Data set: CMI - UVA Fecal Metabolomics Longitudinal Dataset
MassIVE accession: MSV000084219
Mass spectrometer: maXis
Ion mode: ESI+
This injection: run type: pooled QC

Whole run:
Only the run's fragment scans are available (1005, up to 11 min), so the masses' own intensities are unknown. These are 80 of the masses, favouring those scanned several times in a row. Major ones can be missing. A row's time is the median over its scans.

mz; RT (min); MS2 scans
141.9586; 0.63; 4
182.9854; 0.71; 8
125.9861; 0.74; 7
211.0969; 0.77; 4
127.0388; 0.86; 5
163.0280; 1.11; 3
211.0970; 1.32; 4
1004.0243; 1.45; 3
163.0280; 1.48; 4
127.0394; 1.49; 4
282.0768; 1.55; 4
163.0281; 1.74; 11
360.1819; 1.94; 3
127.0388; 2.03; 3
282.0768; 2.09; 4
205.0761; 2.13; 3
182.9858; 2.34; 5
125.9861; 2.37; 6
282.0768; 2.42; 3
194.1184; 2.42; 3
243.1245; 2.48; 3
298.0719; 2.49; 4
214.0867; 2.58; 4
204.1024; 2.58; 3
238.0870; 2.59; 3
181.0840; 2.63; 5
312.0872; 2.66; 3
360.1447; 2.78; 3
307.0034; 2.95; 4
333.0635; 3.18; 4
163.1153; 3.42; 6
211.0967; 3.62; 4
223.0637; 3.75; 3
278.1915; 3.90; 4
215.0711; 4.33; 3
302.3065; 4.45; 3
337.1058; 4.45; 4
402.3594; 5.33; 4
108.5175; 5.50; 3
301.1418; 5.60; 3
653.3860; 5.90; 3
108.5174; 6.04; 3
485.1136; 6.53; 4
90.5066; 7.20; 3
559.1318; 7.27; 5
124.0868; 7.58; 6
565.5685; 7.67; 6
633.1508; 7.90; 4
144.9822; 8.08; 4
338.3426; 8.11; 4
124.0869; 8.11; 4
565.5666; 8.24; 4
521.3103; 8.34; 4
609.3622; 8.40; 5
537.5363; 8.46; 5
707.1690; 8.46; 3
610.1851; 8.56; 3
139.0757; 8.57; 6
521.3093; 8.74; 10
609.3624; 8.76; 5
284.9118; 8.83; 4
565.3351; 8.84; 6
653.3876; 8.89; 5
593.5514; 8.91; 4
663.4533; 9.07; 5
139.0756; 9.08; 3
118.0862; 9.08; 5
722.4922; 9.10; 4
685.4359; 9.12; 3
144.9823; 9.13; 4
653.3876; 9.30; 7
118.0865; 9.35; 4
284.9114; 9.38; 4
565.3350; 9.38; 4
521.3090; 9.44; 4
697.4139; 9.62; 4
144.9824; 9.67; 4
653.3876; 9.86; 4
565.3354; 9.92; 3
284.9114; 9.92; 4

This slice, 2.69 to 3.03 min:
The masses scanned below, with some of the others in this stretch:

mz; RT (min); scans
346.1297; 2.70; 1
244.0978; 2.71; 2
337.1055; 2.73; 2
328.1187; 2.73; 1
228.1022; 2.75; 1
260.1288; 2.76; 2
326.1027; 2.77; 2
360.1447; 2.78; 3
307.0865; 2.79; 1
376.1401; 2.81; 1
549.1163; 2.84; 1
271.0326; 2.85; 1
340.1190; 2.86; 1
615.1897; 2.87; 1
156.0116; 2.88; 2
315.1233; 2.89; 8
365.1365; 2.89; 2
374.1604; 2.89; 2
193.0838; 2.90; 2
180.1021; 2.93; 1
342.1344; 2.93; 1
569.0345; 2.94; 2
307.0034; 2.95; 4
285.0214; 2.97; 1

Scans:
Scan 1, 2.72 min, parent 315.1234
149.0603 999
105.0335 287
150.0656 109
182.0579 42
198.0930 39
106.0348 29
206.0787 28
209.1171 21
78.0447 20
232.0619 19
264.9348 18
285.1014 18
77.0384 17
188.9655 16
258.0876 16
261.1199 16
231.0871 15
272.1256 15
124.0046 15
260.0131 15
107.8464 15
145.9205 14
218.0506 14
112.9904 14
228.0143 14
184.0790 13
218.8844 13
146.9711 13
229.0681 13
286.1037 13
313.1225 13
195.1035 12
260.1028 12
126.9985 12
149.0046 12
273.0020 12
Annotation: Tentatively Diethylene glycol dibenzoate, O=C(OCCOCCOC(=O)c1ccccc1)c1ccccc1 or a related isomer (C18H18O5, [M+H]+). A better scan would help confirm this.
Possible structures for C18H18O5 [M+H]+ (probability):
  Diethylene glycol dibenzoate, O=C(OCCOCCOC(=O)c1ccccc1)c1ccccc1 0.39
  something else 0.61
Peak formulas, by exact mass:
  m/z 149.0603 C9H9O2+
  m/z 105.0335 C7H5O+

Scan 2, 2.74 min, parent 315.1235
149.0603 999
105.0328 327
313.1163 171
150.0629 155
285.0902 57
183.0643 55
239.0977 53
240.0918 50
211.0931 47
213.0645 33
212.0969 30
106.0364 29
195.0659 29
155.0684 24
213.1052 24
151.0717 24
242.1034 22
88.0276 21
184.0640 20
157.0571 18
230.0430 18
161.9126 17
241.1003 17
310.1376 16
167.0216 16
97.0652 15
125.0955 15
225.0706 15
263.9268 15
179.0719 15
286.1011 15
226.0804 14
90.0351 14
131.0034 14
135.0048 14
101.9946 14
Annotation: Tentatively Diethylene glycol dibenzoate, O=C(OCCOCCOC(=O)c1ccccc1)c1ccccc1 or a related isomer (C18H18O5, [M+H]+). A better scan would help confirm this.
Possible structures for C18H18O5 [M+H]+ (probability):
  Diethylene glycol dibenzoate, O=C(OCCOCCOC(=O)c1ccccc1)c1ccccc1 0.39
  something else 0.61
Peak formulas, by exact mass:
  m/z 183.0643 C9H11O4+
  m/z 149.0603 C9H9O2+
  m/z 105.0328 C7H5O+

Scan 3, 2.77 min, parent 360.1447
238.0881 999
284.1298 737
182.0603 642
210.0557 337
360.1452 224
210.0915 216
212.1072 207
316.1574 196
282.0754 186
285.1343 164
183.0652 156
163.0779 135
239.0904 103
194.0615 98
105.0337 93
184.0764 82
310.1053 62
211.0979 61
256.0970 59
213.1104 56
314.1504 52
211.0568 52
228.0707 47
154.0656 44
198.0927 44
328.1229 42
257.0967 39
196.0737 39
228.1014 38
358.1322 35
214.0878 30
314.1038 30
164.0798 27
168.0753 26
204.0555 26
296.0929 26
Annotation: Ion C19H22NO6+, likely [M+H]+ of C19H21NO6; structure open.
Peak formulas, by exact mass:
  m/z 360.1452 C19H22NO6+ precursor
  m/z 310.1053 C18H16NO4+
  m/z 284.1298 C17H18NO3+ (loss of C2H4O3)
  m/z 282.0754 C16H12NO4+
  m/z 256.0970 C15H14NO3+
  m/z 212.1072 C14H14NO+
  m/z 210.0915 C14H12NO+
  m/z 210.0557 C13H8NO2+
  m/z 184.0764 C12H10NO+
  m/z 182.0603 C12H8NO+
  m/z 154.0656 C11H8N+
  m/z 105.0337 C7H5O+

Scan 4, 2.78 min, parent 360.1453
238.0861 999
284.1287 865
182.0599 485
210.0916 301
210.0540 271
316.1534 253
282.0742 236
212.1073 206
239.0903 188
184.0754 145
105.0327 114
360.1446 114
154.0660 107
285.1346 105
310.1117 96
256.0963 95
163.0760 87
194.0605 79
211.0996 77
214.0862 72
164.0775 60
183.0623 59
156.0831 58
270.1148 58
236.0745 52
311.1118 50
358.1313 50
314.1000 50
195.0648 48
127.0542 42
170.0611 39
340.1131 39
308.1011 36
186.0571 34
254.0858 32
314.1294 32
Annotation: Ion C19H22NO6+, likely [M+H]+ of C19H21NO6; structure open.
Peak formulas, by exact mass:
  m/z 360.1446 C19H22NO6+ precursor
  m/z 316.1534 C18H22NO4+ (loss of CO2)
  m/z 284.1287 C17H18NO3+ (loss of C2H4O3)
  m/z 282.0742 C16H12NO4+
  m/z 256.0963 C15H14NO3+
  m/z 238.0861 C15H12NO2+
  m/z 214.0862 C13H12NO2+
  m/z 212.1073 C14H14NO+
  m/z 210.0916 C14H12NO+
  m/z 210.0540 C13H8NO2+
  m/z 195.0648 C10H11O4+
  m/z 194.0605 C13H8NO+
  m/z 184.0754 C12H10NO+
  m/z 182.0599 C12H8NO+
  m/z 163.0760 C10H11O2+
  m/z 154.0660 C11H8N+
  m/z 127.0542 C10H7+
  m/z 105.0327 C7H5O+

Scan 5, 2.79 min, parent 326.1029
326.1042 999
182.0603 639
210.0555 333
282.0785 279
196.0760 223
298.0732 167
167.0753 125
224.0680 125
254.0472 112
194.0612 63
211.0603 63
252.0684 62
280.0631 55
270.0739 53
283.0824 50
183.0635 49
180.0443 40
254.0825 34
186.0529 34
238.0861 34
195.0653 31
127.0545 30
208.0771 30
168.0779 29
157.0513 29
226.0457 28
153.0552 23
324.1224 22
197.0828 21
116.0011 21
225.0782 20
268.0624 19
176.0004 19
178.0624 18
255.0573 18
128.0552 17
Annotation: Ion C18H16NO5+, likely [M+H]+ of C18H15NO5; structure open.
Peak formulas, by exact mass:
  m/z 326.1042 C18H16NO5+ precursor
  m/z 254.0825 C15H12NO3+ (loss of C3H4O2)
  m/z 238.0861 C15H12NO2+ (loss of C3H4O3)
  m/z 224.0680 C11H12O5+•
  m/z 210.0555 C13H8NO2+
  m/z 208.0771 C14H10NO+
  m/z 196.0760 C13H10NO+
  m/z 194.0612 C13H8NO+
  m/z 182.0603 C12H8NO+
  m/z 127.0545 C10H7+

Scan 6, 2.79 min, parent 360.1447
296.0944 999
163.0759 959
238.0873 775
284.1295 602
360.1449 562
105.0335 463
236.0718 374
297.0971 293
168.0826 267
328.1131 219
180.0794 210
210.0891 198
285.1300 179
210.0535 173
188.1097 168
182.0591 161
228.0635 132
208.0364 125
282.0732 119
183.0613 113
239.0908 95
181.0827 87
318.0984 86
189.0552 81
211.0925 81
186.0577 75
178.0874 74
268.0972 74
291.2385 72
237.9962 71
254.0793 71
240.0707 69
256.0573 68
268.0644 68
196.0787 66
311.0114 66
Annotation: Ion C19H22NO6+, likely [M+H]+ of C19H21NO6; structure open.
Possible structures for C19H21NO6 [M+H]+ (probability):
  COC(=O)C1=C(C)NC(C)=C(C(=O)OC)C1c1ccc(C(=O)OC)cc1 0.32
  CCOC(=O)C1=C(C)N(CCOC)C(=O)C1=Cc1ccccc1C(=O)O 0.04
  CC(COC(=O)C(N)Cc1ccc(O)c(O)c1)OC(=O)c1ccccc1 0.04
  something else 0.60
Peak formulas, by exact mass:
  m/z 360.1449 C19H22NO6+ precursor
  m/z 318.0984 C16H16NO6+ (loss of C3H6)
  m/z 284.1295 C17H18NO3+ (loss of C2H4O3)
  m/z 268.0972 C16H14NO3+ (loss of C3H8O3)
  m/z 238.0873 C15H12NO2+
  m/z 228.0635 C10H12O6+•
  m/z 210.0891 C11H14O4+•
  m/z 210.0535 C10H10O5+•
  m/z 208.0364 C10H8O5+•
  m/z 189.0552 C11H9O3+
  m/z 182.0591 C12H8NO+
  m/z 178.0874 C10H12NO2+
  m/z 163.0759 C10H11O2+
  m/z 105.0335 C7H5O+

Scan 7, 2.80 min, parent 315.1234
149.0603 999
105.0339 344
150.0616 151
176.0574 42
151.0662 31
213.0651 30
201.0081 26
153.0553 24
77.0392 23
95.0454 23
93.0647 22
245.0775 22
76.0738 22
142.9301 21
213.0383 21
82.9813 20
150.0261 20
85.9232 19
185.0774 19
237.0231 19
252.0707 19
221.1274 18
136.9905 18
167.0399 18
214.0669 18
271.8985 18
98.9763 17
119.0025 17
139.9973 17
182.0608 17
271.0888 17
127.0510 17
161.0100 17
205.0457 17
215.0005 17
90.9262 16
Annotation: Tentatively Diethylene glycol dibenzoate, O=C(OCCOCCOC(=O)c1ccccc1)c1ccccc1 or a related isomer (C18H18O5, [M+H]+). A better scan would help confirm this.
Possible structures for C18H18O5 [M+H]+ (probability):
  Diethylene glycol dibenzoate, O=C(OCCOCCOC(=O)c1ccccc1)c1ccccc1 0.39
  something else 0.61
Peak formulas, by exact mass:
  m/z 149.0603 C9H9O2+
  m/z 105.0339 C7H5O+

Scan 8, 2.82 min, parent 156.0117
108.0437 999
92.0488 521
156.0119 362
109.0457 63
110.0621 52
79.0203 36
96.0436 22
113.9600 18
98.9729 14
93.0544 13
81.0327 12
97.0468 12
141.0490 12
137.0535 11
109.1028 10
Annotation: [M+H-H2O]+ of C6H7NO3S, probably Sulfanilic acid, Nc1ccc(S(=O)(=O)O)cc1.
Possible structures for C6H7NO3S [M+H-H2O]+ (probability):
  Sulfanilic acid, Nc1ccc(S(=O)(=O)O)cc1 0.86
  something else 0.14
Peak formulas, by exact mass:
  m/z 156.0119 C6H6NO2S+ precursor
  m/z 108.0437 C6H6NO+ (loss of OS)
  m/z 92.0488 C6H6N+ (loss of O2S)

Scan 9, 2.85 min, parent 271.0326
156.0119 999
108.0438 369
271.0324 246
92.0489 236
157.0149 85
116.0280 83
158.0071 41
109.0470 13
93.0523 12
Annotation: Level 2: sulfamethizole | C9H10N4O2S2 | [M+H]+ | O=S(=O)(Nc1nnc(C)s1)c1ccc(N)cc1.
Peak formulas, by exact mass:
  m/z 271.0324 C9H11N4O2S2+ precursor
  m/z 156.0119 C6H6NO2S+
  m/z 116.0280 C3H6N3S+
  m/z 108.0438 C6H6NO+
  m/z 92.0489 C6H6N+

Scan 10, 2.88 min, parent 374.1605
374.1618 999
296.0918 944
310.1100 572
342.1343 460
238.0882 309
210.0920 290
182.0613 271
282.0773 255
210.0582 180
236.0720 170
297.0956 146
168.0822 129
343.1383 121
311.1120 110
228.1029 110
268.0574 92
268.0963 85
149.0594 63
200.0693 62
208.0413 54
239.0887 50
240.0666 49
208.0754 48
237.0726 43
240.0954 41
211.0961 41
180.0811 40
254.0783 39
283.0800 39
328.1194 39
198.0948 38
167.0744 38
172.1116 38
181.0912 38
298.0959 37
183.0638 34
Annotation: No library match. Formula: undetermined. Mass differences fit CH4O to 342.1343, C6H10O4 to 228.1029.

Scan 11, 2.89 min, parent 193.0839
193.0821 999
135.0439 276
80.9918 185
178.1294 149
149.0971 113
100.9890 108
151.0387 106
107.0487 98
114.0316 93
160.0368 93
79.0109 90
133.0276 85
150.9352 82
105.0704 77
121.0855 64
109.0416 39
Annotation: Ion formula probably C9H14NaO3+. Another ion of the same compound would help confirm this.

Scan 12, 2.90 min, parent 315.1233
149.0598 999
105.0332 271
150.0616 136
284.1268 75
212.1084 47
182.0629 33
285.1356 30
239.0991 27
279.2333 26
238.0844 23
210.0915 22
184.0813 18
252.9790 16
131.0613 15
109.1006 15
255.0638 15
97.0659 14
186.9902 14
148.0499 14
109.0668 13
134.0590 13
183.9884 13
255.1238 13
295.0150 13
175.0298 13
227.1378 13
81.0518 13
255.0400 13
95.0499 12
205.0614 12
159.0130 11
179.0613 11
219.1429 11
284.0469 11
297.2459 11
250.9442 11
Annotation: [M+H]+ of C18H18O5; best candidate, uncertain: Diethylene glycol dibenzoate, O=C(OCCOCCOC(=O)c1ccccc1)c1ccccc1. A better scan would help confirm this.
Possible structures for C18H18O5 [M+H]+ (probability):
  Diethylene glycol dibenzoate, O=C(OCCOCCOC(=O)c1ccccc1)c1ccccc1 0.52
  something else 0.48
Peak formulas, by exact mass:
  m/z 149.0598 C9H9O2+
  m/z 105.0332 C7H5O+

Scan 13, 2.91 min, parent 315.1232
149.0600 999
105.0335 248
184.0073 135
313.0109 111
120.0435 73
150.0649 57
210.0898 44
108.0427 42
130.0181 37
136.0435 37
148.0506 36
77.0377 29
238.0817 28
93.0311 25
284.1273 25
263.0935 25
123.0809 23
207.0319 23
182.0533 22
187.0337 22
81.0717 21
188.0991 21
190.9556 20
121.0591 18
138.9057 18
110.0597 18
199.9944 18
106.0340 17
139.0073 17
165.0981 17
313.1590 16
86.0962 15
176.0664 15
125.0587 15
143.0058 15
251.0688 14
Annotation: [M+H]+ of C18H18O5; best candidate, uncertain: Diethylene glycol dibenzoate, O=C(OCCOCCOC(=O)c1ccccc1)c1ccccc1.
Possible structures for C18H18O5 [M+H]+ (probability):
  Diethylene glycol dibenzoate, O=C(OCCOCCOC(=O)c1ccccc1)c1ccccc1 0.56
  something else 0.44
Peak formulas, by exact mass:
  m/z 149.0600 C9H9O2+
  m/z 105.0335 C7H5O+

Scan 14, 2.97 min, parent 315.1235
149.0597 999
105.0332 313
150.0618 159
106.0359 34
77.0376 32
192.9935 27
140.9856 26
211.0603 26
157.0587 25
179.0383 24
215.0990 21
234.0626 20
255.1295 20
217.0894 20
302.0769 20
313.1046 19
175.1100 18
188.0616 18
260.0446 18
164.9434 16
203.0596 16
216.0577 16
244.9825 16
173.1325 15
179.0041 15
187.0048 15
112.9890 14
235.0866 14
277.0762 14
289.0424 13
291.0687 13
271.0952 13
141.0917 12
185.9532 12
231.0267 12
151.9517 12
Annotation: [M+H]+ of C18H18O5; best candidate, uncertain: Diethylene glycol dibenzoate, O=C(OCCOCCOC(=O)c1ccccc1)c1ccccc1. Likely class: Benzene and substituted derivatives. A better scan would help confirm this.
Possible structures for C18H18O5 [M+H]+ (probability):
  Diethylene glycol dibenzoate, O=C(OCCOCCOC(=O)c1ccccc1)c1ccccc1 0.68
  something else 0.32
Peak formulas, by exact mass:
  m/z 149.0597 C9H9O2+
  m/z 105.0332 C7H5O+

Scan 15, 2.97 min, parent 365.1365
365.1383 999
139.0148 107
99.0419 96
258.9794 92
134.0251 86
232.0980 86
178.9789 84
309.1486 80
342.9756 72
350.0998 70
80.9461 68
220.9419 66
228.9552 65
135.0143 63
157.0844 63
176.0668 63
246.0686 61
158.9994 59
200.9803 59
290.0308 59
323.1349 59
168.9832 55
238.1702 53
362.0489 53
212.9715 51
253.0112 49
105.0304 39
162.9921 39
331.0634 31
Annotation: Ion formula probably C20H22NaO5+.

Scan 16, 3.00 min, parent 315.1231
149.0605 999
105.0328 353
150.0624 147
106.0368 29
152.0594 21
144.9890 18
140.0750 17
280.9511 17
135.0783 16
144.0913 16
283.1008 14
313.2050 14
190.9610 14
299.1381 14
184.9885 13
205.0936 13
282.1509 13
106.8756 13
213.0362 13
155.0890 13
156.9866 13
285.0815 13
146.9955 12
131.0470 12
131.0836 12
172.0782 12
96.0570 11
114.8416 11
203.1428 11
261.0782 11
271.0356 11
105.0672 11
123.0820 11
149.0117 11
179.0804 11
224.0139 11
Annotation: [M+H]+ of C18H18O5; best candidate, uncertain: Diethylene glycol dibenzoate, O=C(OCCOCCOC(=O)c1ccccc1)c1ccccc1. Likely class: Benzene and substituted derivatives. A better scan would help confirm this.
Possible structures for C18H18O5 [M+H]+ (probability):
  Diethylene glycol dibenzoate, O=C(OCCOCCOC(=O)c1ccccc1)c1ccccc1 0.68
  something else 0.32
Peak formulas, by exact mass:
  m/z 149.0605 C9H9O2+
  m/z 105.0328 C7H5O+

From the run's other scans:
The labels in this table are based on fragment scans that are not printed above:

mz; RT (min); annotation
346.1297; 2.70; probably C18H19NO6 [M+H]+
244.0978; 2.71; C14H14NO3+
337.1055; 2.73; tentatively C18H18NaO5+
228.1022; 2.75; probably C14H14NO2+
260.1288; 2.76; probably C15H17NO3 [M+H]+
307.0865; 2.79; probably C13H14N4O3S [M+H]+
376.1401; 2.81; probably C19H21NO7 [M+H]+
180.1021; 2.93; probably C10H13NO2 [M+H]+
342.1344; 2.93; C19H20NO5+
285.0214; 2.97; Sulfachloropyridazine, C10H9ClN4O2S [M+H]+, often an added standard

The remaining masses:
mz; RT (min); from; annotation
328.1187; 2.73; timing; probably [M+H-H2O]+ of the molecule that gives 346.1297 (C18H19NO6)
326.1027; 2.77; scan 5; probably C18H15NO5 [M+H]+
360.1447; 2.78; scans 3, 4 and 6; probably C19H21NO6 [M+H]+
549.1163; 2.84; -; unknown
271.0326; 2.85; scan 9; putatively sulfamethizole, C9H10N4O2S2 [M+H]+, often an added standard
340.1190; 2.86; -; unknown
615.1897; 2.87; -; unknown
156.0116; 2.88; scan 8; likely Sulfanilic acid, C6H7NO3S [M+H-H2O]+, usually a lab contaminant
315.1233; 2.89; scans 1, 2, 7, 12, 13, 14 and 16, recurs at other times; tentatively Diethylene glycol dibenzoate or an isomer, C18H18O5 [M+H]+, usually a lab contaminant (perhaps background, or a peak's tail)
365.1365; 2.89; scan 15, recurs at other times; tentatively C20H22NaO5+ (perhaps background, or a peak's tail)
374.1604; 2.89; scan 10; unknown
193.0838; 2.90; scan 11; tentatively C9H14NaO3+
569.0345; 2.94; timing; probably [2M+H]+ of the molecule that gives 285.0214 (Sulfachloropyridazine), often an added standard
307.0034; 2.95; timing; probably [M+Na]+ of the molecule that gives 285.0214 (Sulfachloropyridazine), often an added standard

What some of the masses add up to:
- At 2.70 min, 2 masses probably come from one molecule, C18H19NO6: 346.1297 [M+H]+ and 328.1187 [M+H-H2O]+.
- At 2.97 min, 3 masses probably come from one molecule, Sulfachloropyridazine (C10H9ClN4O2S), often an added standard: 285.0214 [M+H]+, 307.0034 [M+Na]+ and 569.0345 [2M+H]+.